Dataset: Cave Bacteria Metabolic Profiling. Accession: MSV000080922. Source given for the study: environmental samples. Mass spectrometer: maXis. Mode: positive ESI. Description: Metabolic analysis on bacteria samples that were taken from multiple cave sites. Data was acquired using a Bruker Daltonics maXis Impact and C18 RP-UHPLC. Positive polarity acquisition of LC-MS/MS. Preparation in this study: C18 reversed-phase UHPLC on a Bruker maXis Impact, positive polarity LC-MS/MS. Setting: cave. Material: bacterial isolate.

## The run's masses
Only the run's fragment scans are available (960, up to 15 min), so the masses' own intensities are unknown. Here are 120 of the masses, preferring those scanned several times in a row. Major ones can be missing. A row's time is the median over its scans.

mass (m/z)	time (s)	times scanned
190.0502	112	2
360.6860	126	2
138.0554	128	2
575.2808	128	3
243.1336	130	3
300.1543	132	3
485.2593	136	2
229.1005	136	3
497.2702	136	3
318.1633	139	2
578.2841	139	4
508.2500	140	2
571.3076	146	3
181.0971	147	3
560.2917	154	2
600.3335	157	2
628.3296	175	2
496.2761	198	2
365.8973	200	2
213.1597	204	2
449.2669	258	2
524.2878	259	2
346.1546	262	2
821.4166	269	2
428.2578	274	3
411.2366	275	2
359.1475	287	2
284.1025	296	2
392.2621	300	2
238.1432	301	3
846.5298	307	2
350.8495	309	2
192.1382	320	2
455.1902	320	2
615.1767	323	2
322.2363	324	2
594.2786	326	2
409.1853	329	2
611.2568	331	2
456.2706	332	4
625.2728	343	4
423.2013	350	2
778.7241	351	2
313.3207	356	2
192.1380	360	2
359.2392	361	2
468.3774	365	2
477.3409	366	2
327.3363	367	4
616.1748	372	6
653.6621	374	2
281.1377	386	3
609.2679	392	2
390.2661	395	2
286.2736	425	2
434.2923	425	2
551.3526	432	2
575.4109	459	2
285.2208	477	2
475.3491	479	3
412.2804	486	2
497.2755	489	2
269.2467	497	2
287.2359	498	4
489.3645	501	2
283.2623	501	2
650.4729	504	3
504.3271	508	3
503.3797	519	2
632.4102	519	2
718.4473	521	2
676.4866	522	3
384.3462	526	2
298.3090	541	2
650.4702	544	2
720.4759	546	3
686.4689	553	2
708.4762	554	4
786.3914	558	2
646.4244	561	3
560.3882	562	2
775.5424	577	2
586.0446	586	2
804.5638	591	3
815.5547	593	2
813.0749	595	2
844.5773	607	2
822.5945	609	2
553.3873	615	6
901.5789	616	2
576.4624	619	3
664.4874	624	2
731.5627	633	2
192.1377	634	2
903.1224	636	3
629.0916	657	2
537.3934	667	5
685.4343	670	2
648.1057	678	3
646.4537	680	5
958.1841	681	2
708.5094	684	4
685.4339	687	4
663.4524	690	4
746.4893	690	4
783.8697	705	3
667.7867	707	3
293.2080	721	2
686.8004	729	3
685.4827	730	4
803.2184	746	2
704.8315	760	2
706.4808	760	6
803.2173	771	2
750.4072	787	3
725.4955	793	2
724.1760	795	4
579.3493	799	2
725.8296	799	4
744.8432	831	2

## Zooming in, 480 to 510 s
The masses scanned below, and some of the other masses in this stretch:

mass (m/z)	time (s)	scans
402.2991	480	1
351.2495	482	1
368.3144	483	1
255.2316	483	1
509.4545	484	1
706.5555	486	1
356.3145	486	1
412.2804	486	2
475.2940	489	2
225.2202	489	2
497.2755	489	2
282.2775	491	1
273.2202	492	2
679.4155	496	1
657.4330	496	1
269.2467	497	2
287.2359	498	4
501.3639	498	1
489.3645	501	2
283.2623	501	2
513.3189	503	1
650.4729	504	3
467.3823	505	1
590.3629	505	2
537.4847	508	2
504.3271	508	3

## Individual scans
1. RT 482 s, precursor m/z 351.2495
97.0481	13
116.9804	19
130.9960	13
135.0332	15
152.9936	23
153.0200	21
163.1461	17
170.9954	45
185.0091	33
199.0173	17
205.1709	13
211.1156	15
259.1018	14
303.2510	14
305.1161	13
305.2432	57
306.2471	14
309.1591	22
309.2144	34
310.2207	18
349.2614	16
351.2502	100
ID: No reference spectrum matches. No confident formula. Mass differences fit CH2O2 to 305.2432.

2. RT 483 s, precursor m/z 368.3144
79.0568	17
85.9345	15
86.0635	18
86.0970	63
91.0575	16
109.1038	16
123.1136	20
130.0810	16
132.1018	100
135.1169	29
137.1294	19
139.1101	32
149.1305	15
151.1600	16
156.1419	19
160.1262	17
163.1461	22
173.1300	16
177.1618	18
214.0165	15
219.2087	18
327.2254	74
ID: Ion formula probably C22H42NO3+. Some main peaks are unassigned, so the spectrum may be mixed.

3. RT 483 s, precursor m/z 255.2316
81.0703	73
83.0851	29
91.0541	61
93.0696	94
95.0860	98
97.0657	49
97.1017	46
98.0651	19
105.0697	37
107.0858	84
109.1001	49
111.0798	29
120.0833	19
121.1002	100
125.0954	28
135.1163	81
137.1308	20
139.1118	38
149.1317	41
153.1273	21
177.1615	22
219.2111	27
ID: The ion is C16H31O2+. Estimated probability 1.00.
Peak assignments: 219.2111 C16H27+ loss of 2 H2O; 177.1615 C13H21+; 153.1273 C10H17O+ loss of C6H14O; 139.1118 C9H15O+ loss of C7H16O; 137.1308 C10H17+ loss of C6H14O2; 135.1163 C10H15+; 125.0954 C8H13O+ loss of C8H18O; 121.1002 C9H13+; 111.0798 C7H11O+ loss of C9H20O; 109.1001 C8H13+ loss of C8H18O2; 107.0858 C8H11+; 105.0697 C8H9+; 97.1017 C7H13+ loss of C9H18O2; 97.0657 C6H9O+ loss of C10H22O; 95.0860 C7H11+ loss of C9H20O2; 93.0696 C7H9+; 91.0541 C7H7+; 83.0851 C6H11+ loss of C10H20O2; 81.0703 C6H9+ loss of C10H22O2

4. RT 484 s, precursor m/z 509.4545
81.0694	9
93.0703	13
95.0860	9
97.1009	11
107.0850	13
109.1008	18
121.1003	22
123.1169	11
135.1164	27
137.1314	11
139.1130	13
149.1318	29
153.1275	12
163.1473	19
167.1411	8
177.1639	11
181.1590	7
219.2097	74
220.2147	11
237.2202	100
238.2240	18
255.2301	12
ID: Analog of *OC(CC=CCCCCCCCC(=O)O)CCCCCC with * = one 16:1 acyl chain; mass difference -26.0157, -C2H2. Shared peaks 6, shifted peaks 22. Ion C32H61O4+, neutral C32H60O4. The formula is firmer than the structure.
Peak assignments: 255.2301 C16H31O2+; 237.2202 C16H29O+; 219.2097 C16H27+; 181.1590 C12H21O+; 177.1639 C13H21+; 167.1411 C11H19O+; 163.1473 C12H19+; 153.1275 C10H17O+; 149.1318 C11H17+; 139.1130 C9H15O+; 137.1314 C10H17+; 135.1164 C10H15+; 123.1169 C9H15+; 121.1003 C9H13+

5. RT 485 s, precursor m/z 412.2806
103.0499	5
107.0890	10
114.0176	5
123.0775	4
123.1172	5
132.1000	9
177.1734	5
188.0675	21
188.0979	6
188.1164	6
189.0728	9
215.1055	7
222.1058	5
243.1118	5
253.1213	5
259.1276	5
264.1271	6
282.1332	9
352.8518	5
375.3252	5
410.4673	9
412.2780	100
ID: The ion is C24H39NNaO3+. This ion alone may not settle the call.

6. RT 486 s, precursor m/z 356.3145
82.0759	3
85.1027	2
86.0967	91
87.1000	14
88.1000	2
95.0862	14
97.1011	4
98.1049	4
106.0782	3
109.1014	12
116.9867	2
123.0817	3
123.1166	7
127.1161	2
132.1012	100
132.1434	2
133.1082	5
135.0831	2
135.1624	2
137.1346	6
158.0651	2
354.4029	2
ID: Level 2: C21H41NO3 | [M+H]+ | CCCCCCCCCCCCCCC(=O)NC(CC(C)C)C(=O)O Chain isomers are possible.
Peak assignments: 132.1012 C6H14NO2+; 123.1166 C9H15+; 109.1014 C8H13+; 97.1011 C7H13+; 95.0862 C7H11+; 86.0967 C5H12N+; 85.1027 C6H13+

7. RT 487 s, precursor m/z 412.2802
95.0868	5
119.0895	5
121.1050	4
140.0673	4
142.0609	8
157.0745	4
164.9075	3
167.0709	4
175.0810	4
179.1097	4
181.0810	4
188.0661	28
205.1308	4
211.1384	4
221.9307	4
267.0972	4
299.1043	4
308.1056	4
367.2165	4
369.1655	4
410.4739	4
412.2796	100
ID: The ion is C24H39NNaO3+. This ion alone may not settle the call.

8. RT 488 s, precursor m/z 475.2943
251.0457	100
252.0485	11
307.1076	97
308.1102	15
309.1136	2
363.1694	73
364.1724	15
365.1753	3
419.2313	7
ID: Tentatively bis(2,4-ditert-butylphenyl) hydrogen phosphate, CC(C)(C)c1ccc(OP(=O)(O)Oc2ccc(C(C)(C)C)cc2C(C)(C)C)c(C(C)(C)C)c1 (C28H43O4P, [M+H]+). Estimated probability 0.57.
Chance of each structure for C28H43O4P [M+H]+: 57% bis(2,4-ditert-butylphenyl) hydrogen phosphate, CC(C)(C)c1ccc(OP(=O)(O)Oc2ccc(C(C)(C)C)cc2C(C)(C)C)c(C(C)(C)C)c1; 43% not listed
Peak assignments: 419.2313 C24H36O4P+ loss of C4H8; 363.1694 C20H28O4P+ loss of C8H16; 307.1076 C16H20O4P+ loss of C12H24; 251.0457 C12H12O4P+

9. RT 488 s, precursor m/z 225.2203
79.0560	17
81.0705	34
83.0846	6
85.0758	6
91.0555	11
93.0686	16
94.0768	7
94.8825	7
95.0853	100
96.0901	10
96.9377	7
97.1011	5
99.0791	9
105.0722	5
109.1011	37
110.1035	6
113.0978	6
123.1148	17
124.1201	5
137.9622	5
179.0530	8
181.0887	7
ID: Ion formula probably C15H29O+. Estimated probability 0.89.
Peak assignments: 113.0978 C7H13O+ loss of C8H16; 109.1011 C8H13+ loss of C7H16O; 99.0791 C6H11O+ loss of C9H18; 97.1011 C7H13+ loss of C8H16O; 95.0853 C7H11+ loss of C8H18O; 93.0686 C7H9+; 83.0846 C6H11+ loss of C9H18O; 81.0705 C6H9+ loss of C9H20O; 79.0560 C6H7+

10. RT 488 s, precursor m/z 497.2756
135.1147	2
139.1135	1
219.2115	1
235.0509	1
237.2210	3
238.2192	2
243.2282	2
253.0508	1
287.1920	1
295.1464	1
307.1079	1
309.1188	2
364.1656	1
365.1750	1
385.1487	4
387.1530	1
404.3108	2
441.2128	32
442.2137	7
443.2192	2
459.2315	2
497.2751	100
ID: Elutes with scan 8, and the two masses fit one molecule, C28H43O4P, as [M+H]+ there and [M+Na]+ here. Tentatively bis(2,4-ditert-butylphenyl) hydrogen phosphate, CC(C)(C)c1ccc(OP(=O)(O)Oc2ccc(C(C)(C)C)cc2C(C)(C)C)c(C(C)(C)C)c1 (C28H43O4P, [M+Na]+). This ion alone may not settle the call. Estimated probability 0.53.
Peak assignments: 497.2751 precursor; 441.2128 C24H35NaO4P+ loss of C4H8; 309.1188 C14H23NaO4P+ loss of C14H20; 219.2115 C16H27+; 139.1135 C9H15O+

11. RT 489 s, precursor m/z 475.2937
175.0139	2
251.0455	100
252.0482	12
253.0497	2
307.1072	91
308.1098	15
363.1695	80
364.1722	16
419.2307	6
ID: Tentatively bis(2,4-ditert-butylphenyl) hydrogen phosphate, CC(C)(C)c1ccc(OP(=O)(O)Oc2ccc(C(C)(C)C)cc2C(C)(C)C)c(C(C)(C)C)c1 (C28H43O4P, [M+H]+). Estimated probability 0.57.
Chance of each structure for C28H43O4P [M+H]+: 57% bis(2,4-ditert-butylphenyl) hydrogen phosphate, CC(C)(C)c1ccc(OP(=O)(O)Oc2ccc(C(C)(C)C)cc2C(C)(C)C)c(C(C)(C)C)c1; 43% not listed
Peak assignments: 419.2307 C24H36O4P+ loss of C4H8; 363.1695 C20H28O4P+ loss of C8H16; 307.1072 C16H20O4P+ loss of C12H24; 251.0455 C12H12O4P+

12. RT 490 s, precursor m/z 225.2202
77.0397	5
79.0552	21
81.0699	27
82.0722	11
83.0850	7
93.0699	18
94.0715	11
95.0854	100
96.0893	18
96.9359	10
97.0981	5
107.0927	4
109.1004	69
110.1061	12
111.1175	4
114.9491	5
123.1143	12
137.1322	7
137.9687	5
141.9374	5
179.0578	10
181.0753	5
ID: The ion is C15H29O+. Estimated probability 1.00.
Peak assignments: 137.1322 C10H17+ loss of C5H12O; 111.1175 C8H15+ loss of C7H14O; 109.1004 C8H13+ loss of C7H16O; 95.0854 C7H11+ loss of C8H18O; 93.0699 C7H9+; 83.0850 C6H11+ loss of C9H18O; 81.0699 C6H9+ loss of C9H20O; 79.0552 C6H7+

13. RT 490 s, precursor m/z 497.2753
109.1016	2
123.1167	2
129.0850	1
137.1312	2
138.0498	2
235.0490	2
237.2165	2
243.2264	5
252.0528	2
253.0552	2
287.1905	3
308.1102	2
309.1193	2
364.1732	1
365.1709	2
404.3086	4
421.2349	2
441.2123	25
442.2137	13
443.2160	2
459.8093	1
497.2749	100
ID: Elutes with scan 8, and together they fit one molecule, C28H43O4P, as [M+H]+ there and [M+Na]+ here. Tentatively bis(2,4-ditert-butylphenyl) hydrogen phosphate, CC(C)(C)c1ccc(OP(=O)(O)Oc2ccc(C(C)(C)C)cc2C(C)(C)C)c(C(C)(C)C)c1 (C28H43O4P, [M+Na]+). Estimated probability 0.53. Likely class: Organic phosphoric acids and derivatives. This ion alone may not settle the call.
Peak assignments: 497.2749 precursor; 441.2123 C24H35NaO4P+ loss of C4H8; 309.1193 C14H23NaO4P+ loss of C14H20; 237.2165 C14H30NaO+; 123.1167 C9H15+; 109.1016 C8H13+

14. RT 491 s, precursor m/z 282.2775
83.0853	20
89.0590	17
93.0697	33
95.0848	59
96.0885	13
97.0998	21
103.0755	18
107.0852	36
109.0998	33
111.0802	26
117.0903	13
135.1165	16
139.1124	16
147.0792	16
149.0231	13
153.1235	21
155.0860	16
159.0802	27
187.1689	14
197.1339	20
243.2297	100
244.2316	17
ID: Ion formula probably C18H36NO+. A better scan would help confirm this. Some main peaks are unassigned, so the spectrum may be mixed.

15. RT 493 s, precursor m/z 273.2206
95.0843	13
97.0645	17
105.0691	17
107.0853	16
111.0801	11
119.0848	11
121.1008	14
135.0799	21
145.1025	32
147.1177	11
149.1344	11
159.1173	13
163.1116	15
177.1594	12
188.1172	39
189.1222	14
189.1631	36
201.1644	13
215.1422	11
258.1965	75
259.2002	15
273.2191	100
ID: Ion formula probably C19H29O+. Estimated probability 0.68.
Peak assignments: 273.2191 precursor; 215.1422 C15H19O+ loss of C4H10; 201.1644 C15H21+ loss of C4H8O; 189.1631 C14H21+ loss of C5H8O; 163.1116 C11H15O+ loss of C8H14; 159.1173 C12H15+ loss of C7H14O; 147.1177 C11H15+ loss of C8H14O; 145.1025 C11H13+ loss of C8H16O; 135.0799 C9H11O+ loss of C10H18; 121.1008 C9H13+ loss of C10H16O; 119.0848 C9H11+ loss of C10H18O; 111.0801 C7H11O+ loss of C12H18; 107.0853 C8H11+ loss of C11H18O; 105.0691 C8H9+ loss of C11H20O; 97.0645 C6H9O+ loss of C13H20; 95.0843 C7H11+ loss of C12H18O

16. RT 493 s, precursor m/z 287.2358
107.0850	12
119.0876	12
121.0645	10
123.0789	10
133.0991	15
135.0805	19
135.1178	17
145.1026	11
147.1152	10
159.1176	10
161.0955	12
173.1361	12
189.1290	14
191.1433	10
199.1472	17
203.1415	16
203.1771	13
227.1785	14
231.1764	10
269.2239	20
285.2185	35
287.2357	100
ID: The ion is C20H31O+. Estimated probability 0.94.
Peak assignments: 287.2357 precursor; 269.2239 C20H29+ loss of H2O; 231.1764 C16H23O+ loss of C4H8; 227.1785 C17H23+ loss of C3H8O; 203.1771 C15H23+ loss of C5H8O; 203.1415 C14H19O+ loss of C6H12; 199.1472 C15H19+ loss of C5H12O; 191.1433 C13H19O+ loss of C7H12; 189.1290 C13H17O+ loss of C7H14; 161.0955 C11H13O+ loss of C9H18; 159.1176 C12H15+ loss of C8H16O; 147.1152 C11H15+ loss of C9H16O; 145.1026 C11H13+ loss of C9H18O; 135.1178 C10H15+ loss of C10H16O; 135.0805 C9H11O+ loss of C11H20; 133.0991 C10H13+ loss of C10H18O; 123.0789 C8H11O+ loss of C12H20; 121.0645 C8H9O+ loss of C12H22; 107.0850 C8H11+ loss of C12H20O

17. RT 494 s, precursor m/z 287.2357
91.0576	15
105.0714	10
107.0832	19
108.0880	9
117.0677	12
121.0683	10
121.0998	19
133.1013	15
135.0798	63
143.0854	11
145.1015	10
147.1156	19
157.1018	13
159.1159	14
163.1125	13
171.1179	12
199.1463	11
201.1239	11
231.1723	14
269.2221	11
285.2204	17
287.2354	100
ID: C20H31O+; most likely C20H30O as [M+H]+. No structure assigned. Estimated probability 0.84.
Peak assignments: 287.2354 precursor; 231.1723 C16H23O+ loss of C4H8; 199.1463 C15H19+ loss of C5H12O; 171.1179 C13H15+ loss of C7H16O; 163.1125 C11H15O+ loss of C9H16; 159.1159 C12H15+ loss of C8H16O; 157.1018 C12H13+ loss of C8H18O; 147.1156 C11H15+ loss of C9H16O; 145.1015 C11H13+ loss of C9H18O; 143.0854 C11H11+ loss of C9H20O; 135.0798 C9H11O+ loss of C11H20; 133.1013 C10H13+ loss of C10H18O; 121.0998 C9H13+ loss of C11H18O; 105.0714 C8H9+ loss of C12H22O

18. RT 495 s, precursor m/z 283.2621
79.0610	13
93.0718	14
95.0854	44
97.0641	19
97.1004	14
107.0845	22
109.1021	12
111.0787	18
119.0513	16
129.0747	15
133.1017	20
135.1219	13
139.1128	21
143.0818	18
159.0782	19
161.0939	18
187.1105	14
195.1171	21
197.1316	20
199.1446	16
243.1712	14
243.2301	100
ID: Ion formula probably C18H35O2+. Some main peaks are unassigned, so the spectrum may be mixed.

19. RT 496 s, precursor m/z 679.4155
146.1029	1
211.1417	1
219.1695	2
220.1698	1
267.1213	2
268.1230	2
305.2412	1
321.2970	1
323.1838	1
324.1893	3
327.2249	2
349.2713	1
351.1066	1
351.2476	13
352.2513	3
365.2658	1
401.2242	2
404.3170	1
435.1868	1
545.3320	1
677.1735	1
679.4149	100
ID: Tentatively CC(C)(C)c1cc(CCC(=O)OCC(CO)(CO)COC(=O)CCc2cc(C(C)(C)C)c(O)c(C(C)(C)C)c2)cc(C(C)(C)C)c1O (C39H60O8, [M+Na]+). Estimated probability 0.59. Likely class: Benzene and substituted derivatives. This ion alone may not settle the call.
Peak assignments: 679.4149 precursor; 351.2476 C19H36NaO4+; 305.2412 C18H34NaO2+; 219.1695 C13H24NaO+

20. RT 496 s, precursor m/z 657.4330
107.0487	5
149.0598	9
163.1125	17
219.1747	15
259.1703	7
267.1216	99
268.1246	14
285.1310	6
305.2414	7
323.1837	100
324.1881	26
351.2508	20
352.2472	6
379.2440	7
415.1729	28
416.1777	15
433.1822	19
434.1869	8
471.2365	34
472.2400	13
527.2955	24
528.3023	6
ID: Elutes with scan 19, and the two masses fit one molecule, C39H60O8, as [M+Na]+ there and [M+H]+ here. Tentatively CC(C)(C)c1cc(CCC(=O)OCC(CO)(CO)COC(=O)CCc2cc(C(C)(C)C)c(O)c(C(C)(C)C)c2)cc(C(C)(C)C)c1O (C39H60O8, [M+H]+). Estimated probability 0.63.
Chance of each structure for C39H60O8 [M+H]+: 63% CC(C)(C)c1cc(CCC(=O)OCC(CO)(CO)COC(=O)CCc2cc(C(C)(C)C)c(O)c(C(C)(C)C)c2)cc(C(C)(C)C)c1O; 7% CC(C)(C)c1cc(CCC(=O)OCC(C)(COC(=O)CCc2cc(C(C)(C)C)c(O)c(C(C)(C)C)c2)C(O)O)cc(C(C)(C)C)c1O; 30% not listed
Peak assignments: 527.2955 C31H43O7+ loss of C8H18O; 471.2365 C27H35O7+ loss of C12H26O; 433.1822 C23H29O8+; 415.1729 C23H27O7+; 379.2440 C22H35O5+; 351.2508 C21H35O4+; 323.1837 C18H27O5+; 285.1310 C14H21O6+; 267.1216 C14H19O5+; 259.1703 C17H23O2+; 219.1747 C15H23O+; 163.1125 C11H15O+; 149.0598 C9H9O2+; 107.0487 C7H7O+

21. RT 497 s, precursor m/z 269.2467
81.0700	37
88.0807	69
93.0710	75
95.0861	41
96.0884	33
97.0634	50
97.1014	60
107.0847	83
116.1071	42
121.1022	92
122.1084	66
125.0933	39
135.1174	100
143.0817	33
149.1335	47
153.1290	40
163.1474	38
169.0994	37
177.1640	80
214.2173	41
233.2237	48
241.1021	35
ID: The ion is C17H33O2+. Some main peaks are unassigned, so the spectrum may be mixed.

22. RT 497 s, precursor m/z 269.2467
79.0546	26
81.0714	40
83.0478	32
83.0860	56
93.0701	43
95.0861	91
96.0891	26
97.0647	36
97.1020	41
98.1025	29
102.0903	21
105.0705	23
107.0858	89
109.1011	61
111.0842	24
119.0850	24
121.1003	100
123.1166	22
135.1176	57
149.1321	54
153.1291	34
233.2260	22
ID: The ion is C17H33O2+. Estimated probability 1.00.
Peak assignments: 233.2260 C17H29+ loss of 2 H2O; 153.1291 C10H17O+ loss of C7H16O; 135.1176 C10H15+; 123.1166 C9H15+ loss of C8H18O2; 121.1003 C9H13+; 119.0850 C9H11+; 109.1011 C8H13+ loss of C9H20O2; 107.0858 C8H11+; 105.0705 C8H9+; 97.1020 C7H13+ loss of C10H20O2; 97.0647 C6H9O+ loss of C11H24O; 95.0861 C7H11+ loss of C10H22O2; 93.0701 C7H9+; 83.0860 C6H11+ loss of C11H22O2; 83.0478 C5H7O+ loss of C12H26O; 81.0714 C6H9+ loss of C11H24O2; 79.0546 C6H7+

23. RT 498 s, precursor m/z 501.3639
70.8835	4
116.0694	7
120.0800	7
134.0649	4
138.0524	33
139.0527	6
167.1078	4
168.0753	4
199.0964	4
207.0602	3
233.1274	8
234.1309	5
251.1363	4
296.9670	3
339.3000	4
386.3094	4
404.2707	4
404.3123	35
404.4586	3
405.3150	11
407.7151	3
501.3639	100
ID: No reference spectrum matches. No confident formula. Low-mass fragments fit 116.0694 C5H10NO2+.

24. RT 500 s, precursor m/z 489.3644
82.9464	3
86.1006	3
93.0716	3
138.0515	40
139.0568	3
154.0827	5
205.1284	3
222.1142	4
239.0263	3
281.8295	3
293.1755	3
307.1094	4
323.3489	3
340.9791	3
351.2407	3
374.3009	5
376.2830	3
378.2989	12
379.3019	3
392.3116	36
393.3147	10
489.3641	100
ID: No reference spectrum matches. No confident formula. Low-mass fragments fit 93.0716 C7H9+.

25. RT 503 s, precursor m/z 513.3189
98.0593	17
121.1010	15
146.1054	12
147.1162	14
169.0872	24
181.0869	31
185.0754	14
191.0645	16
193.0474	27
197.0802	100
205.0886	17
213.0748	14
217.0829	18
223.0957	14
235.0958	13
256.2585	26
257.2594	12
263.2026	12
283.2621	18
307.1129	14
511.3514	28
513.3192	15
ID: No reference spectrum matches. No confident formula.

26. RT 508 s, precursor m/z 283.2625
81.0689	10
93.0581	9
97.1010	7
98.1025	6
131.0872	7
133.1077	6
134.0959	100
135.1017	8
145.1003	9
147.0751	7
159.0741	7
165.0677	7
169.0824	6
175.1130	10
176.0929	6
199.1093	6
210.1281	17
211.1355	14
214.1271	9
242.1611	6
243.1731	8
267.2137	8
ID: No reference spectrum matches. No confident formula. Low-mass fragments fit 97.1010 C7H13+.

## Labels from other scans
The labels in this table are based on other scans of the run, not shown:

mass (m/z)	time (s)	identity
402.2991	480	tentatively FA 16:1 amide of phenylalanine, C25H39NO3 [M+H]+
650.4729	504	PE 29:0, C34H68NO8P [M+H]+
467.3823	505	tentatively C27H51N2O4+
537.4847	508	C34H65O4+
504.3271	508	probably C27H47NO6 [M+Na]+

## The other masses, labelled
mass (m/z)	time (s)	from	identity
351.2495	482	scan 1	no label
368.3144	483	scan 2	tentatively C22H42NO3+ (the spectrum may be mixed)
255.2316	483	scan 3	C16H31O2+
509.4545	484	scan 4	C32H61O4+
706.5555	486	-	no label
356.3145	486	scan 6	putatively CCCCCCCCCCCCCCC(=O)NC(CC(C)C)C(=O)O or an isomer, C21H41NO3 [M+H]+
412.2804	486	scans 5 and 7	probably C24H39NNaO3+
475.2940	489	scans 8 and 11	tentatively bis(2,4-ditert-butylphenyl) hydrogen phosphate, C28H43O4P [M+H]+, usually a lab contaminant
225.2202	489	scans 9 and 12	tentatively C15H29O+
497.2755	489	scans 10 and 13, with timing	probably [M+Na]+ of the molecule that gives 475.2940 (C28H43O4P), usually a lab contaminant
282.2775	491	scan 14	tentatively C18H36NO+ (the spectrum may be mixed)
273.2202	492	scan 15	tentatively C19H29O+
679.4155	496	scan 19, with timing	probably [M+Na]+ of the molecule that gives 657.4330 (C39H60O8), usually a lab contaminant
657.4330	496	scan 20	tentatively CC(C)(C)c1cc(CCC(=O)OCC(CO)(CO)COC(=O)CCc2cc(C(C)(C)C)c(O)c(C(C)(C)C)c2)cc(C(C)(C)C)c1O, C39H60O8 [M+H]+, usually a lab contaminant
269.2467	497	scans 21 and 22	probably C17H33O2+ (the spectrum may be mixed)
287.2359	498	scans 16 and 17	probably C20H30O [M+H]+
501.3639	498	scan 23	no label
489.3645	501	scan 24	no label
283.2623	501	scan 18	tentatively C18H35O2+ (the spectrum may be mixed)
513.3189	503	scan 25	no label
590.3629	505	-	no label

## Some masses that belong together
- At 489 s, 2 masses probably come from one molecule, tentatively bis(2,4-ditert-butylphenyl) hydrogen phosphate (C28H43O4P), usually a lab contaminant: 475.2940 [M+H]+ and 497.2755 [M+Na]+.
- At 496 s, 2 masses probably come from one molecule, tentatively CC(C)(C)c1cc(CCC(=O)OCC(CO)(CO)COC(=O)CCc2cc(C(C)(C)C)c(O)c(C(C)(C)C)c2)cc(C(C)(C)C)c1O (C39H60O8), usually a lab contaminant: 657.4330 [M+H]+ and 679.4155 [M+Na]+.